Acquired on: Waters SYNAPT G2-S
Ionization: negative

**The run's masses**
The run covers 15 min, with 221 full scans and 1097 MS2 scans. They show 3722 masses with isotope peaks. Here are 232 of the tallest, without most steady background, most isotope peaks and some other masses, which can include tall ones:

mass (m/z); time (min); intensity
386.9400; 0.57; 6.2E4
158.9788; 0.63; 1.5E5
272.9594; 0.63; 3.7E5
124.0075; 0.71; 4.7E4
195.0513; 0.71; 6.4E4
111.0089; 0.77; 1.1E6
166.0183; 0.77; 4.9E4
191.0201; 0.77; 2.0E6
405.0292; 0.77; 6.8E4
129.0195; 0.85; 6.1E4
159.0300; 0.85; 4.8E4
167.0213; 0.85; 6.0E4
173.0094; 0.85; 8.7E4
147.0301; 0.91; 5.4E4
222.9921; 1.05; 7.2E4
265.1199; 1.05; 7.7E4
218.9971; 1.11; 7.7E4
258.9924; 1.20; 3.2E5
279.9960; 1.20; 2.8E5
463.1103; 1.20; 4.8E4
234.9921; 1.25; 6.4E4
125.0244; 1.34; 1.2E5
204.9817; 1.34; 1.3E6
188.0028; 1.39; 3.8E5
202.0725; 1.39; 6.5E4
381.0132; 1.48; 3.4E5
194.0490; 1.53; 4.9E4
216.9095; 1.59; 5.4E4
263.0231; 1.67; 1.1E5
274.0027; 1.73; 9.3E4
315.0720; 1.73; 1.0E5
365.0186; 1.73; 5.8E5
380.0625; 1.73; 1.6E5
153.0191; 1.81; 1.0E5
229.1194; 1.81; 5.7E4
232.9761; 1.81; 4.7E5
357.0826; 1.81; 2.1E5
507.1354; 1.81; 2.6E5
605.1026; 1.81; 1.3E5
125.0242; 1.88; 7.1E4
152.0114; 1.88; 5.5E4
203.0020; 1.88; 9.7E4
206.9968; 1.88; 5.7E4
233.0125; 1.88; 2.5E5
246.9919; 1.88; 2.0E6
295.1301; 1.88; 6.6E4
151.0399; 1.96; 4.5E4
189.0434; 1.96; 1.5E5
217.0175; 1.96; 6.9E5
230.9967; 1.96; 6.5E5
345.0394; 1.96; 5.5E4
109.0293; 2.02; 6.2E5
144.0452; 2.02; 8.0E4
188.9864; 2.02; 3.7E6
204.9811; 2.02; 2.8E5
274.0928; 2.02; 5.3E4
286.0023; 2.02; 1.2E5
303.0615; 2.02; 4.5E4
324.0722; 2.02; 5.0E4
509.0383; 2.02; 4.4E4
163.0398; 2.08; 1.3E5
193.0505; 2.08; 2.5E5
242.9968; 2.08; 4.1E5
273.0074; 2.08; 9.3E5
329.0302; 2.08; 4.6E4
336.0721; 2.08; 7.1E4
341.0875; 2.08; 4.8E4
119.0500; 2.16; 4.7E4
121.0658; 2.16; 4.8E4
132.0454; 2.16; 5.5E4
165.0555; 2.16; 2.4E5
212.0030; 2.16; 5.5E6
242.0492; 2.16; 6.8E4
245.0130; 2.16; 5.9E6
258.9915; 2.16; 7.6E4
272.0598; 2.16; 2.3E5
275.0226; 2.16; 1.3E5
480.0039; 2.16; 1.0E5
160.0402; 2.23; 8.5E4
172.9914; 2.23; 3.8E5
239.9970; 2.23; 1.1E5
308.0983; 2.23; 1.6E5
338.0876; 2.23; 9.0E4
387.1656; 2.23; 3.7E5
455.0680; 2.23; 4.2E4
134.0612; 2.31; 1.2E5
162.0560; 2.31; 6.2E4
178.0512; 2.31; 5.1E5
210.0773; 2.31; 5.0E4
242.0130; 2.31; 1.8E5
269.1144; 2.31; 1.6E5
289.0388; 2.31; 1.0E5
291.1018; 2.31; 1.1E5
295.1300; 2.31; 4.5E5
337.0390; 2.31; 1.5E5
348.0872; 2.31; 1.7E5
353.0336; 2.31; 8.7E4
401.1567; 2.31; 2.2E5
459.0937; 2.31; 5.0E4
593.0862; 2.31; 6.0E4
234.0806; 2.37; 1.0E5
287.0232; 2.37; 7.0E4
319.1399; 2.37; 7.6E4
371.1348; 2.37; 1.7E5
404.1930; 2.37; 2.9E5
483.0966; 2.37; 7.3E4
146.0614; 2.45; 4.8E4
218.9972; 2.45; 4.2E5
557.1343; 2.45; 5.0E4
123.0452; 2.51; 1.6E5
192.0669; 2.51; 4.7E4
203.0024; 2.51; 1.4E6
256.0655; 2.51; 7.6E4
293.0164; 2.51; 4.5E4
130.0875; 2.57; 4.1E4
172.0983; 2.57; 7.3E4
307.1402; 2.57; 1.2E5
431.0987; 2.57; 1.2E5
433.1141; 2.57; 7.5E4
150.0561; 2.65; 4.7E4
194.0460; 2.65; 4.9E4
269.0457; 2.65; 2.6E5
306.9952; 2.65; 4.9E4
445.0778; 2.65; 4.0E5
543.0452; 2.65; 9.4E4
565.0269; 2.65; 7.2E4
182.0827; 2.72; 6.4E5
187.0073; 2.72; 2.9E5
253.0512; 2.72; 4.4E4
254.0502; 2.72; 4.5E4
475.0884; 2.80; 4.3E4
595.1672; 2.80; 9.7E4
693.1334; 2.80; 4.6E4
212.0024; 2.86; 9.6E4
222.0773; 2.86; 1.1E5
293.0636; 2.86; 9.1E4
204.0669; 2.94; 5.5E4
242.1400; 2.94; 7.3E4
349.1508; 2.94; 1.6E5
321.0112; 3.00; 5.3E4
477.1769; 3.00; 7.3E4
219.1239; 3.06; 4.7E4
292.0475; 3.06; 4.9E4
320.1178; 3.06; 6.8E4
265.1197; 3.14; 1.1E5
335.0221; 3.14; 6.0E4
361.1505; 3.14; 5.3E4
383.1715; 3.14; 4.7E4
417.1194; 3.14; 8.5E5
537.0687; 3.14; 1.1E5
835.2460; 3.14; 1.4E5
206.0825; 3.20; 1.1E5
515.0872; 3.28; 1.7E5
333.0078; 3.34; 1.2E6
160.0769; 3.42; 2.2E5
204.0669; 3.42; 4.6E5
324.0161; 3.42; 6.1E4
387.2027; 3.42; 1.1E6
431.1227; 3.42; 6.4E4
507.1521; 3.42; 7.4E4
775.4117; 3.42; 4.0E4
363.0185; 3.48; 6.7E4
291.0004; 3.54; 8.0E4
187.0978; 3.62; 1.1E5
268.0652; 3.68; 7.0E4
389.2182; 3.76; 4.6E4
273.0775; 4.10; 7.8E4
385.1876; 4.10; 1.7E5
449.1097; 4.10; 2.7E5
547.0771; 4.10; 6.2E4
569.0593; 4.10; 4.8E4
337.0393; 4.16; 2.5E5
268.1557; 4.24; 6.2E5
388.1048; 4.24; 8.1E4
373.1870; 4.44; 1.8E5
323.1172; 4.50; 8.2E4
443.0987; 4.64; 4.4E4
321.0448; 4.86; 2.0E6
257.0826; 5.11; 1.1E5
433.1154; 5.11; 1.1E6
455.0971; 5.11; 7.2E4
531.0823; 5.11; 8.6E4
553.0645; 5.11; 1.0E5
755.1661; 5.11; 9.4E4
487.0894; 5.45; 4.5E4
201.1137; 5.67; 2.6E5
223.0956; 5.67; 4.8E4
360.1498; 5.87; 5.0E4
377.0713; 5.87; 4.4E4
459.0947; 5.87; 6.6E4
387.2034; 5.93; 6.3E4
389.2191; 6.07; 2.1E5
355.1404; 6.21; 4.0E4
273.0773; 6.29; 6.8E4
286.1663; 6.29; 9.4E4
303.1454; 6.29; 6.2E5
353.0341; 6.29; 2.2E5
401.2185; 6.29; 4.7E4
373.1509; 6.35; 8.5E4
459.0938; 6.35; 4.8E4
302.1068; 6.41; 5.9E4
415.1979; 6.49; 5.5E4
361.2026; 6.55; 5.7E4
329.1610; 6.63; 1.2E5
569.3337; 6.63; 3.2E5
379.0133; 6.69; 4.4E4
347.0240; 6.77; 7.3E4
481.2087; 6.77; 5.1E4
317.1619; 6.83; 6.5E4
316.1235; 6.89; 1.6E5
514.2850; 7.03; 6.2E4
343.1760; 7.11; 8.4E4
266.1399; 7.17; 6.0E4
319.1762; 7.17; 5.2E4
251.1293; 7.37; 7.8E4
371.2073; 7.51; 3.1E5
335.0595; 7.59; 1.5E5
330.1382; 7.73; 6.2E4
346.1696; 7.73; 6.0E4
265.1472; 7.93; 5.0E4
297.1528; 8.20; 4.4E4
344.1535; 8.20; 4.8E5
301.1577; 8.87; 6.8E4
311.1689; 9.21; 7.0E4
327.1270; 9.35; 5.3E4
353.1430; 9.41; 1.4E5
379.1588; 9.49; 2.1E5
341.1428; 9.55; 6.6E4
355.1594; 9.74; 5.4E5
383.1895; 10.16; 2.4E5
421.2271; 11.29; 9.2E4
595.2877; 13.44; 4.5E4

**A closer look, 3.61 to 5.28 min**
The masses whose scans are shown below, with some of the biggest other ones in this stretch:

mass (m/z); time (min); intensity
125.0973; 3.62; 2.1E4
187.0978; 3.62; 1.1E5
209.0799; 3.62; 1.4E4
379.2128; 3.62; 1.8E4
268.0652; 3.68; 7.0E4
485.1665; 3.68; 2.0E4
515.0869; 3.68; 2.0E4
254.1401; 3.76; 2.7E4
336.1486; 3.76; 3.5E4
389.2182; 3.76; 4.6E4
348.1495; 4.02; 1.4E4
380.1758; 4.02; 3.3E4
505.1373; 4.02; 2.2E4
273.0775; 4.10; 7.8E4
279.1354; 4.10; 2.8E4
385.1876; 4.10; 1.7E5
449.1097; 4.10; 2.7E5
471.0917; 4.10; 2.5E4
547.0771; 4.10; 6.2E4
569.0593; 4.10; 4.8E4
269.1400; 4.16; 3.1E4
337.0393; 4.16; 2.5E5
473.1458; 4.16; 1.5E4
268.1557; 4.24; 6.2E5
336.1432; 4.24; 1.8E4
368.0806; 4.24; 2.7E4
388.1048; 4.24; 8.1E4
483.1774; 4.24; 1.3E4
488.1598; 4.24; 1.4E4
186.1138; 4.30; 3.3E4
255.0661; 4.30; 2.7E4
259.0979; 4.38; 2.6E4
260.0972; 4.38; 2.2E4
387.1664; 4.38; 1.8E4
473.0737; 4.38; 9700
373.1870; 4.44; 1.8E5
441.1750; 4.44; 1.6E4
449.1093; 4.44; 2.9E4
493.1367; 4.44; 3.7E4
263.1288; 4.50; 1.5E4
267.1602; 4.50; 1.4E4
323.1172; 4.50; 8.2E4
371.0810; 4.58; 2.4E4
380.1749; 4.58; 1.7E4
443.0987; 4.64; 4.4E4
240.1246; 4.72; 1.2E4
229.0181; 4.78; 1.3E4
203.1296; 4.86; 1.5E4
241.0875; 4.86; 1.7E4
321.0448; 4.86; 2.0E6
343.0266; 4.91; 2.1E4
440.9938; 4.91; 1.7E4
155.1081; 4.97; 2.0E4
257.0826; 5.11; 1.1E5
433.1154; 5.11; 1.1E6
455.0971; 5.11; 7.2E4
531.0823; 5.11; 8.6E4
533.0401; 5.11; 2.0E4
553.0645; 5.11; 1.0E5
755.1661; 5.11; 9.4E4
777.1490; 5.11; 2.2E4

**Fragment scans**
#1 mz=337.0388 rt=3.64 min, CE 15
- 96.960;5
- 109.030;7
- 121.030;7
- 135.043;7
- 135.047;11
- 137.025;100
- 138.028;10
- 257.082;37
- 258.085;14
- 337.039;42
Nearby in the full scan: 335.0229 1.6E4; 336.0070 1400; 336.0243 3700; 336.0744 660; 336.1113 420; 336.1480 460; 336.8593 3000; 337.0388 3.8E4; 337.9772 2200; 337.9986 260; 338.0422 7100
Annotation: C15H13O7S-; most likely C15H14O7S as [M-H]-. No structure assigned.
Peak assignments:
- 96.960 HO4S-
- 109.030 C6H5O2-
- 121.030 C7H5O2-
- 135.047 C8H7O2-
- 137.025 C7H5O3-
- 257.082 C15H13O4- (loss of SO3)
- 337.039 precursor

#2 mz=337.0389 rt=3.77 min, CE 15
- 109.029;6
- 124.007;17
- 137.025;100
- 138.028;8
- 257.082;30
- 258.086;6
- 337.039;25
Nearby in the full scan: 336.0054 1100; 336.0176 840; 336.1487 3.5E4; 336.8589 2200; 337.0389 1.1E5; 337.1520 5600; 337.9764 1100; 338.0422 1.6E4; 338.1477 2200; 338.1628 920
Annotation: C15H13O7S-; most likely C15H14O7S as [M-H]-. No structure assigned.
Peak assignments:
- 109.029 C6H5O2-
- 137.025 C7H5O3-
- 257.082 C15H13O4- (loss of SO3)
- 337.039 precursor

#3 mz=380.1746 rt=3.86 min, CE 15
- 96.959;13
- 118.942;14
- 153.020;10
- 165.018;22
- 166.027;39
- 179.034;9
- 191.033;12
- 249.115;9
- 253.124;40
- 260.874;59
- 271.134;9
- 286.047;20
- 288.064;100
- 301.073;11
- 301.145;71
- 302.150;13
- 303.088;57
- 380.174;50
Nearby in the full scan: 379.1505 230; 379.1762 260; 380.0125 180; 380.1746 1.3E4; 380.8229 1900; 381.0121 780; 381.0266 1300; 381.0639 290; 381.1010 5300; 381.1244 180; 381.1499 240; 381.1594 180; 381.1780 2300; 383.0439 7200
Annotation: Not annotated.

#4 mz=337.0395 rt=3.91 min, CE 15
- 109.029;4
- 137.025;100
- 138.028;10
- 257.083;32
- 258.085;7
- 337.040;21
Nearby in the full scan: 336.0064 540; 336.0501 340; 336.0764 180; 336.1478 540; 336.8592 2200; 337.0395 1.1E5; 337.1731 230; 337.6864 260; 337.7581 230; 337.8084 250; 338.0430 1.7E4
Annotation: C15H13O7S-; most likely C15H14O7S as [M-H]-. No structure assigned.
Peak assignments:
- 109.029 C6H5O2-
- 137.025 C7H5O3-
- 257.083 C15H13O4- (loss of SO3)
- 337.040 precursor

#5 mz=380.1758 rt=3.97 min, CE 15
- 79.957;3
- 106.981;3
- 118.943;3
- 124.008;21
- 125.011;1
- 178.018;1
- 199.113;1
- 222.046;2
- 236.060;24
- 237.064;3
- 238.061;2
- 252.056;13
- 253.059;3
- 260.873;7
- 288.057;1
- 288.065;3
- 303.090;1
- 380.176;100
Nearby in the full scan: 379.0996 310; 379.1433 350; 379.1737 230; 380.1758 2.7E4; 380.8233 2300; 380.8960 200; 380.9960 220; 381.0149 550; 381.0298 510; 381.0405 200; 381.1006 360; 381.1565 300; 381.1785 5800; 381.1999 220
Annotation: Ranked ion formulas (unconfirmed): C16H30NO7S- 0.31.

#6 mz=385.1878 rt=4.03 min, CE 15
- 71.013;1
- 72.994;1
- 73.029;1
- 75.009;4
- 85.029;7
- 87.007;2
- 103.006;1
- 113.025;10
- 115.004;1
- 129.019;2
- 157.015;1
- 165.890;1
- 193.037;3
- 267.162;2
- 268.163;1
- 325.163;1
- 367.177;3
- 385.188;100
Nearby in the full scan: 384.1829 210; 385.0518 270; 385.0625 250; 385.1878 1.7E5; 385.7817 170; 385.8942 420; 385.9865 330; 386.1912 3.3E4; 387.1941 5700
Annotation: The ion is C19H29O8-.
Peak assignments:
- 71.013 C3H3O2-
- 72.994 C2HO3-
- 73.029 C3H5O2-
- 75.009 C2H3O3-
- 85.029 C4H5O2-
- 87.007 C3H3O3-
- 113.025 C5H5O3-
- 115.004 C4H3O4-
- 129.019 C5H5O4-
- 157.015 C6H5O5-
- 193.037 C6H9O7-
- 267.162 C15H23O4-
- 325.163 C17H25O6- (loss of C2H4O2)
- 367.177 C19H27O7- (loss of H2O)
- 385.188 precursor

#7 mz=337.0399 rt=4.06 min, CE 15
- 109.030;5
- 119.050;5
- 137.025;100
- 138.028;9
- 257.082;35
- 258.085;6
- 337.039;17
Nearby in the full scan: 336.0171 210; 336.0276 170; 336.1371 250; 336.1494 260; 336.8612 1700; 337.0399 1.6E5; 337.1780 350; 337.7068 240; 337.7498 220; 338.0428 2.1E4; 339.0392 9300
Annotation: C15H13O7S-; most likely C15H14O7S as [M-H]-. No structure assigned.
Peak assignments:
- 109.030 C6H5O2-
- 119.050 C8H7O-
- 137.025 C7H5O3-
- 257.082 C15H13O4- (loss of SO3)
- 337.039 precursor

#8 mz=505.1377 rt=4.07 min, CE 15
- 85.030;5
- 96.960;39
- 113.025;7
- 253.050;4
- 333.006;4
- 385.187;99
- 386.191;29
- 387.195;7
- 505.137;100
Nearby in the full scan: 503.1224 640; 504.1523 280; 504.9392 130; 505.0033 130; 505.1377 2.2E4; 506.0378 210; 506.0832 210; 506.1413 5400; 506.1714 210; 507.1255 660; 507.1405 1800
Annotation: Unknown.

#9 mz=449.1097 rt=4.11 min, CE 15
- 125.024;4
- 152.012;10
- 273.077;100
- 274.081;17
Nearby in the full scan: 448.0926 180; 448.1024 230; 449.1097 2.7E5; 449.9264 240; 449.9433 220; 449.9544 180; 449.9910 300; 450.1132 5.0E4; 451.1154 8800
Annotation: C21H21O11-; most likely C21H22O11 as [M-H]-. No structure assigned.
Peak assignments:
- 125.024 C6H5O3-
- 273.077 C15H13O5-

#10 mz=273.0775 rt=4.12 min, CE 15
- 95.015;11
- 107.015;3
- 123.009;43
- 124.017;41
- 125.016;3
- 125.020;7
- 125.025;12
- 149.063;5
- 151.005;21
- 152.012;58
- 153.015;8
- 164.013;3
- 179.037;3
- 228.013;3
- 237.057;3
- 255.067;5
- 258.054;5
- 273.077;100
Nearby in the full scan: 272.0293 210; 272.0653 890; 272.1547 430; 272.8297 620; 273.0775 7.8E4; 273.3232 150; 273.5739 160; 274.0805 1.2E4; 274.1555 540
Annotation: Appears at about the same time as scan 9, whose fragments include this mass, so it may be a piece broken off in the ion source. Going by this scan only: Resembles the [M-H]- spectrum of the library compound (CCc1ccc(OCC(=O)c2ccc(O)cc2O)cc1, m/z 271.0976); the precursor differs by +O -CH2. Formula C15H14O5, [M-H]-. The link is tentative.
Peak assignments:
- 95.015 C5H3O2-
- 125.025 C6H5O3-
- 273.077 precursor

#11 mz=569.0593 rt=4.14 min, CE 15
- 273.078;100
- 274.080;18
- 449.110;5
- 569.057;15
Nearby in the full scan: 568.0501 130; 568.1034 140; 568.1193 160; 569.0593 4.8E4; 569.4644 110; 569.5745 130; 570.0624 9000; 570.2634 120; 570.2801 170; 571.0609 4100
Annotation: Ranked ion formulas (unconfirmed): C23H21O15S- 0.54. If right, neutral C23H22O15S, [M-H]-. Assuming C23H21O15S-: peaks explained: 449.110 C21H21O11-, 273.078 C15H13O5-.

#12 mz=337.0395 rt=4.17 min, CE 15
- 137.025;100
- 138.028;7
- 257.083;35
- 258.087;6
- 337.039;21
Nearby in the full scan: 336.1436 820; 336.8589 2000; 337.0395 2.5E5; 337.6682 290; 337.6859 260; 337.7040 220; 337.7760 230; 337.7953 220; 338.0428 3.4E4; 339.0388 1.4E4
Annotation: C15H13O7S-; most likely C15H14O7S as [M-H]-. No structure assigned.
Peak assignments:
- 137.025 C7H5O3-
- 257.083 C15H13O4- (loss of SO3)
- 337.039 precursor

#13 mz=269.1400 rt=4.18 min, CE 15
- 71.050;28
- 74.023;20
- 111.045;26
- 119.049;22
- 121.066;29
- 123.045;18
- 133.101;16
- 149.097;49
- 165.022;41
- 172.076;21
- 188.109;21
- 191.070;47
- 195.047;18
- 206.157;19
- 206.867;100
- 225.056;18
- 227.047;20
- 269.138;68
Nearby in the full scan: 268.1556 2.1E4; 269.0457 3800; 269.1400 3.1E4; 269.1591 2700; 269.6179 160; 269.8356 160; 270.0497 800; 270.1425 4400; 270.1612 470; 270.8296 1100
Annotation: Tentative composition C14H21O5-.

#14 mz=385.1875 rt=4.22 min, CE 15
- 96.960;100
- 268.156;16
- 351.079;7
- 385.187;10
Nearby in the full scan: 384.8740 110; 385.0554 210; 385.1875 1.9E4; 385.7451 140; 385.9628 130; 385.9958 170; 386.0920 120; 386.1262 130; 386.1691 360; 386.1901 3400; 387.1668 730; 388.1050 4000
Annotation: The ion is C19H29O8-. A better scan would help confirm this. Some main peaks are unassigned, so the spectrum may be mixed.

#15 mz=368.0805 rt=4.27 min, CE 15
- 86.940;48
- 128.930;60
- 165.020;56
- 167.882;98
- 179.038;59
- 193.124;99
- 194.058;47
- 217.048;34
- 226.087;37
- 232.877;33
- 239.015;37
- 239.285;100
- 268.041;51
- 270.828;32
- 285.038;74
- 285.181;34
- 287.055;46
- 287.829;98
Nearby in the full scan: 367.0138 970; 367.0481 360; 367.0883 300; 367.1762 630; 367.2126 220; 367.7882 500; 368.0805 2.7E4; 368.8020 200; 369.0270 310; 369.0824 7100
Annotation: No annotation.

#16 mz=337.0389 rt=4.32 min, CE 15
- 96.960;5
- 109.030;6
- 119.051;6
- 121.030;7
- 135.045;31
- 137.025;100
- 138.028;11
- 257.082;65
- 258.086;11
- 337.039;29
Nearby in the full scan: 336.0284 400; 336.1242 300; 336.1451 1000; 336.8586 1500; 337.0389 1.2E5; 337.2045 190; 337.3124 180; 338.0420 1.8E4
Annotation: C15H13O7S-; most likely C15H14O7S as [M-H]-. No structure assigned.
Peak assignments:
- 96.960 HO4S-
- 109.030 C6H5O2-
- 119.051 C8H7O-
- 121.030 C7H5O2-
- 135.045 C8H7O2-
- 137.025 C7H5O3-
- 257.082 C15H13O4- (loss of SO3)
- 337.039 precursor

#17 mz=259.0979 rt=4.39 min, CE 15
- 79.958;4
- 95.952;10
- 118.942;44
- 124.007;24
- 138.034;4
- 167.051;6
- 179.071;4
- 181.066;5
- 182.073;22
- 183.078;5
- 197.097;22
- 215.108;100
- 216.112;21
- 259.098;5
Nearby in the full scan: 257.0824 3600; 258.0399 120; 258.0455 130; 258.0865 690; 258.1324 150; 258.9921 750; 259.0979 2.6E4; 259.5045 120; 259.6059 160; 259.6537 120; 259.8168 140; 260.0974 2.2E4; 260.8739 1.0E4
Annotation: C15H15O4-; most likely C15H16O4 as [M-H]-. No structure assigned.
Peak assignments:
- 167.051 C12H7O- (loss of C3H8O3)
- 179.071 C10H11O3- (loss of C5H4O)
- 181.066 C13H9O- (loss of C2H6O3)
- 197.097 C14H13O- (loss of CH2O3)
- 215.108 C14H15O2- (loss of CO2)
- 259.098 precursor

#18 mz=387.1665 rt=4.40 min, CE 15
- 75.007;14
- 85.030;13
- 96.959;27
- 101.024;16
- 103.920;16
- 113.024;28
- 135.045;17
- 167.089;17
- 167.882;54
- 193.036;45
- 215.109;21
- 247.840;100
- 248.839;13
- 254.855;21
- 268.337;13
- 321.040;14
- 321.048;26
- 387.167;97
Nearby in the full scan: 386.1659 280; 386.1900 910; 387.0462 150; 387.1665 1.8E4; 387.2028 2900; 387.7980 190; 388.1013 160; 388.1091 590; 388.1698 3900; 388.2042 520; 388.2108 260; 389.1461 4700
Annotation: Not annotated.

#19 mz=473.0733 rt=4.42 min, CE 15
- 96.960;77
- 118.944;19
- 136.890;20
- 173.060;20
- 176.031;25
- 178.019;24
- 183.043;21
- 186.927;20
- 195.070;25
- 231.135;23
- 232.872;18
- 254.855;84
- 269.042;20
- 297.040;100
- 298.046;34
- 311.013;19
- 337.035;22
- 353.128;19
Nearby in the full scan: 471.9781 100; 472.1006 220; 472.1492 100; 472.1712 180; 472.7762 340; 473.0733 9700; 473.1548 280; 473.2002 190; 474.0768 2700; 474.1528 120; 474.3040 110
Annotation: Precursor loses C6H8O6 to 297.040.

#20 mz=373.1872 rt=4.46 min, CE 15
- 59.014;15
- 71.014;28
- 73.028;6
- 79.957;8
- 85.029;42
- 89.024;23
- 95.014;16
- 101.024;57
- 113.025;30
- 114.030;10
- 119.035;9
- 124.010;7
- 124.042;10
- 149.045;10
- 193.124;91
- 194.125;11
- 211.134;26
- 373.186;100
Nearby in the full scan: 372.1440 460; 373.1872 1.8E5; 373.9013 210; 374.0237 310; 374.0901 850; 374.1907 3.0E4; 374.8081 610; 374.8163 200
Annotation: C18H29O8-; most likely C18H30O8 as [M-H]-. No structure assigned.
Peak assignments:
- 59.014 C2H3O2-
- 71.014 C3H3O2-
- 73.028 C3H5O2-
- 85.029 C4H5O2-
- 89.024 C3H5O3-
- 95.014 C5H3O2-
- 101.024 C4H5O3-
- 113.025 C5H5O3-
- 119.035 C4H7O4-
- 149.045 C5H9O5-
- 193.124 C12H17O2-
- 211.134 C12H19O3-
- 373.186 precursor
Chance of each structure for C18H30O8 [M-H]-:
- CCC=CCC1C(CC(=O)O)CCC1OC1OC(CO)C(O)C(O)C1O 7%
- CCCCC(OC1OC(CO)C(O)C(O)C1O)C1CCC=CC1C(=O)O 4%
- none of these 89%

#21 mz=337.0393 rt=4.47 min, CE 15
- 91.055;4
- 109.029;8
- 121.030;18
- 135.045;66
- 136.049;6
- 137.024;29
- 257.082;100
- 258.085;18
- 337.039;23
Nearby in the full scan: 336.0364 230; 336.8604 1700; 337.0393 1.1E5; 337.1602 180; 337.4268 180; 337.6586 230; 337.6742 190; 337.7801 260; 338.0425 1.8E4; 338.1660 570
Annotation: C15H13O7S-; most likely C15H14O7S as [M-H]-. No structure assigned.
Peak assignments:
- 91.055 C7H7-
- 109.029 C6H5O2-
- 121.030 C7H5O2-
- 135.045 C8H7O2-
- 137.024 C7H5O3-
- 257.082 C15H13O4- (loss of SO3)
- 337.039 precursor

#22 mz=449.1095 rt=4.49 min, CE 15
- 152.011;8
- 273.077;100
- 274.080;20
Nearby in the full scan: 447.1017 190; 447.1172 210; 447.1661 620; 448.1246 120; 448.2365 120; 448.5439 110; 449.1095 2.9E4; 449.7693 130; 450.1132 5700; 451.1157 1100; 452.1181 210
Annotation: C21H21O11-; most likely C21H22O11 as [M-H]-. No structure assigned.
Peak assignments:
- 273.077 C15H13O5-

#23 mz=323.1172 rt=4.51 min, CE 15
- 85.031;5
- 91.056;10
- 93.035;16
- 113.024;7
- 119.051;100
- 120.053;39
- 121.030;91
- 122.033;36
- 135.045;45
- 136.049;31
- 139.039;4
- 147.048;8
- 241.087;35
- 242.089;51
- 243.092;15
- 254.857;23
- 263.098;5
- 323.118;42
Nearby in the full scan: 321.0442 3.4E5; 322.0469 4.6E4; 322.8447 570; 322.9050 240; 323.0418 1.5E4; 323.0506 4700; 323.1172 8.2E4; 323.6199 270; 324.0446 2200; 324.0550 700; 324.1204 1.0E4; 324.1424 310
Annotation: Not annotated.

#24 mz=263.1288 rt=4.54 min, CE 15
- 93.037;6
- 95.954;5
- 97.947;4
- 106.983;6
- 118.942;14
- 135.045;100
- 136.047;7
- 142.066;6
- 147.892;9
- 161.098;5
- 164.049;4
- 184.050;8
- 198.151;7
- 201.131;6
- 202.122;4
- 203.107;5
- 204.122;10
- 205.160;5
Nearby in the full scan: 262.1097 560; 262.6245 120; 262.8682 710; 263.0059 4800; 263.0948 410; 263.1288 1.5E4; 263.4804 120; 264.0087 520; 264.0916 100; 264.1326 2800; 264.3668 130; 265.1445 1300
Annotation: The ion is C15H19O4-.
Peak assignments:
- 135.045 C8H7O2-
- 161.098 C11H13O-
- 203.107 C13H15O2- (loss of C2H4O2)

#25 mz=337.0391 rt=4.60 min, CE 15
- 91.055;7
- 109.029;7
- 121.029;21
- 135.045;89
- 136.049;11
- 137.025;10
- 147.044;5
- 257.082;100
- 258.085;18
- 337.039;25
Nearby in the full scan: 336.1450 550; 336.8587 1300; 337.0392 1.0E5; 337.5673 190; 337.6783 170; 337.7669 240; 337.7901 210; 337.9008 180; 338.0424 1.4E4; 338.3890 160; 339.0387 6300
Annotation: C15H13O7S-; most likely C15H14O7S as [M-H]-. No structure assigned.
Peak assignments:
- 91.055 C7H7-
- 109.029 C6H5O2-
- 121.029 C7H5O2-
- 135.045 C8H7O2-
- 137.025 C7H5O3-
- 147.044 C9H7O2-
- 257.082 C15H13O4- (loss of SO3)
- 337.039 precursor

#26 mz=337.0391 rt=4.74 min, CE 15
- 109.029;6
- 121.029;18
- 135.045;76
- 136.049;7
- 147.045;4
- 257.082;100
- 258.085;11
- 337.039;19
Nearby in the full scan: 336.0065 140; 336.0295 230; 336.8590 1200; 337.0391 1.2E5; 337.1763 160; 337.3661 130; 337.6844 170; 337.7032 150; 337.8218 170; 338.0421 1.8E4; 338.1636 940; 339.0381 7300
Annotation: C15H13O7S-; most likely C15H14O7S as [M-H]-. No structure assigned.
Peak assignments:
- 109.029 C6H5O2-
- 121.029 C7H5O2-
- 135.045 C8H7O2-
- 147.045 C9H7O2-
- 257.082 C15H13O4- (loss of SO3)
- 337.039 precursor

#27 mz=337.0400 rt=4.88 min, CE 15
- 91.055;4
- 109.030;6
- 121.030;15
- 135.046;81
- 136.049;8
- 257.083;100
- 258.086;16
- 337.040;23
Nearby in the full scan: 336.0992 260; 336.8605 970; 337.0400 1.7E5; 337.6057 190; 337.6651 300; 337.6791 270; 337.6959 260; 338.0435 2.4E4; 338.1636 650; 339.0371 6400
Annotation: C15H13O7S-; most likely C15H14O7S as [M-H]-. No structure assigned.
Peak assignments:
- 91.055 C7H7-
- 109.030 C6H5O2-
- 121.030 C7H5O2-
- 135.046 C8H7O2-
- 257.083 C15H13O4- (loss of SO3)
- 337.040 precursor

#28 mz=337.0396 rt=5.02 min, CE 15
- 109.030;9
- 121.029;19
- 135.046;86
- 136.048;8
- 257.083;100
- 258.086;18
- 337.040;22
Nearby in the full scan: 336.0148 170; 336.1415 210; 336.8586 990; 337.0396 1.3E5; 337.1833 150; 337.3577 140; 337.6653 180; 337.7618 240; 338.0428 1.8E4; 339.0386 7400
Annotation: C15H13O7S-; most likely C15H14O7S as [M-H]-. No structure assigned.
Peak assignments:
- 109.030 C6H5O2-
- 121.029 C7H5O2-
- 135.046 C8H7O2-
- 257.083 C15H13O4- (loss of SO3)
- 337.040 precursor

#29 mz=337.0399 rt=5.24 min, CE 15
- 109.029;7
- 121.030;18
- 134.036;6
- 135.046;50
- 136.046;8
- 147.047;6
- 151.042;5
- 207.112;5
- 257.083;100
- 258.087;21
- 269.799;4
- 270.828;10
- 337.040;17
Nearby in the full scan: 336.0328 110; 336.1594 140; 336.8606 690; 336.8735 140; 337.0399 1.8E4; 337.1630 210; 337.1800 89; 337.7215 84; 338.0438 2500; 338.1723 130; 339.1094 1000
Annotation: C15H13O7S-; most likely C15H14O7S as [M-H]-. No structure assigned.
Peak assignments:
- 109.029 C6H5O2-
- 121.030 C7H5O2-
- 135.046 C8H7O2-
- 257.083 C15H13O4- (loss of SO3)
- 337.040 precursor

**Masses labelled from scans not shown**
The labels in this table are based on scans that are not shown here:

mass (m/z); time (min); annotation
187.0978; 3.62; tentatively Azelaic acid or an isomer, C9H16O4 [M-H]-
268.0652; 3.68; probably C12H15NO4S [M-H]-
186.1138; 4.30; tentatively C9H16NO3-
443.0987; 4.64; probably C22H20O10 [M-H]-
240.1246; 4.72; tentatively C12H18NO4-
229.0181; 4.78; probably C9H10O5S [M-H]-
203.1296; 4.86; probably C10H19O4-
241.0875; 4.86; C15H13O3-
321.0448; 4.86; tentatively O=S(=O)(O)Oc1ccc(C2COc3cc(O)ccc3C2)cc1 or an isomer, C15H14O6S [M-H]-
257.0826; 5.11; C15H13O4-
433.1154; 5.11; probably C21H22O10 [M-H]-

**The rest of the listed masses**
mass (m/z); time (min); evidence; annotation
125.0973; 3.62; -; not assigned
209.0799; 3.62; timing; probably [M+Na-2H]- of the molecule that gives 187.0978 (tentatively Azelaic acid or an isomer)
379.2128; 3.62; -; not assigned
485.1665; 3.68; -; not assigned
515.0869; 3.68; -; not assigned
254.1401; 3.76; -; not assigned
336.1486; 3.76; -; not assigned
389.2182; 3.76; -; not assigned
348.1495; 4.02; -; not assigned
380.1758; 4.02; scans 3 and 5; not assigned
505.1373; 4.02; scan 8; not assigned
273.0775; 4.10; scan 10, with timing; C15H13O5-, probably an in-source fragment of the molecule that gives 449.1097 (C21H22O11)
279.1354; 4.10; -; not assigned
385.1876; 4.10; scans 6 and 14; C19H29O8-
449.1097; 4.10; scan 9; probably C21H22O11 [M-H]-
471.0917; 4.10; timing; probably [M+Na-2H]- of the molecule that gives 449.1097 (C21H22O11)
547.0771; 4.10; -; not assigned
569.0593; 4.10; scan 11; not assigned
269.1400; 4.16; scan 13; tentatively C14H21O5-
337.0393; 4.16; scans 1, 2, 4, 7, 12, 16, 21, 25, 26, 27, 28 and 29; probably C15H14O7S [M-H]-
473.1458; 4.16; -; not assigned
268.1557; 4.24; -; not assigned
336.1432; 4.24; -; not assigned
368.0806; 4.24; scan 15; not assigned
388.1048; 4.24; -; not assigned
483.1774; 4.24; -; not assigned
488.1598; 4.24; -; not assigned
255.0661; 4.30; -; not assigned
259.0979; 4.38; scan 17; probably C15H16O4 [M-H]-
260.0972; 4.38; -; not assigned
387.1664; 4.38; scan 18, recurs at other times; not assigned (perhaps background, or a peak's tail)
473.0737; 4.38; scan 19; not assigned
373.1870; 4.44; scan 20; probably C18H30O8 [M-H]-
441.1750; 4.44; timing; probably [M-H+HCOONa]- of the molecule that gives 373.1870 (C18H30O8)
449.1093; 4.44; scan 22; probably C21H22O11 [M-H]-
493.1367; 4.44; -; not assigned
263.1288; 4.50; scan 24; C15H19O4-
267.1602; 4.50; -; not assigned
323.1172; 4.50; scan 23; not assigned
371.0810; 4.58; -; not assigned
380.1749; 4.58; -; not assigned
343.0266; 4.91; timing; probably [M+Na-2H]- of the molecule that gives 321.0448 (tentatively O=S(=O)(O)Oc1ccc(C2COc3cc(O)ccc3C2)cc1 or an isomer)
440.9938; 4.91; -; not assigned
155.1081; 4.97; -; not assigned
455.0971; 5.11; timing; probably [M+Na-2H]- of the molecule that gives 433.1154 (C21H22O10)
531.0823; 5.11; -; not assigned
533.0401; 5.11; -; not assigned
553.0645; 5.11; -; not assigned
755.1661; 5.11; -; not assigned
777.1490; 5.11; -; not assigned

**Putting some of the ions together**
- At 3.62 min, 2 masses probably come from one molecule, tentatively Azelaic acid or an isomer (C9H16O4): 187.0978 [M-H]- and 209.0799 [M+Na-2H]-.
- At 4.10 min, 3 masses probably come from one molecule, C21H22O11: 449.1097 [M-H]-, 471.0917 [M+Na-2H]- and 273.0775 fragment.
- At 4.44 min, 2 masses probably come from one molecule, C18H30O8: 373.1870 [M-H]- and 441.1750 [M-H+HCOONa]-.
- At 4.86 min, 2 masses probably come from one molecule, tentatively O=S(=O)(O)Oc1ccc(C2COc3cc(O)ccc3C2)cc1 or an isomer (C15H14O6S): 321.0448 [M-H]- and 343.0266 [M+Na-2H]-.
- At 5.11 min, 2 masses probably come from one molecule, C21H22O10: 433.1154 [M-H]- and 455.0971 [M+Na-2H]-.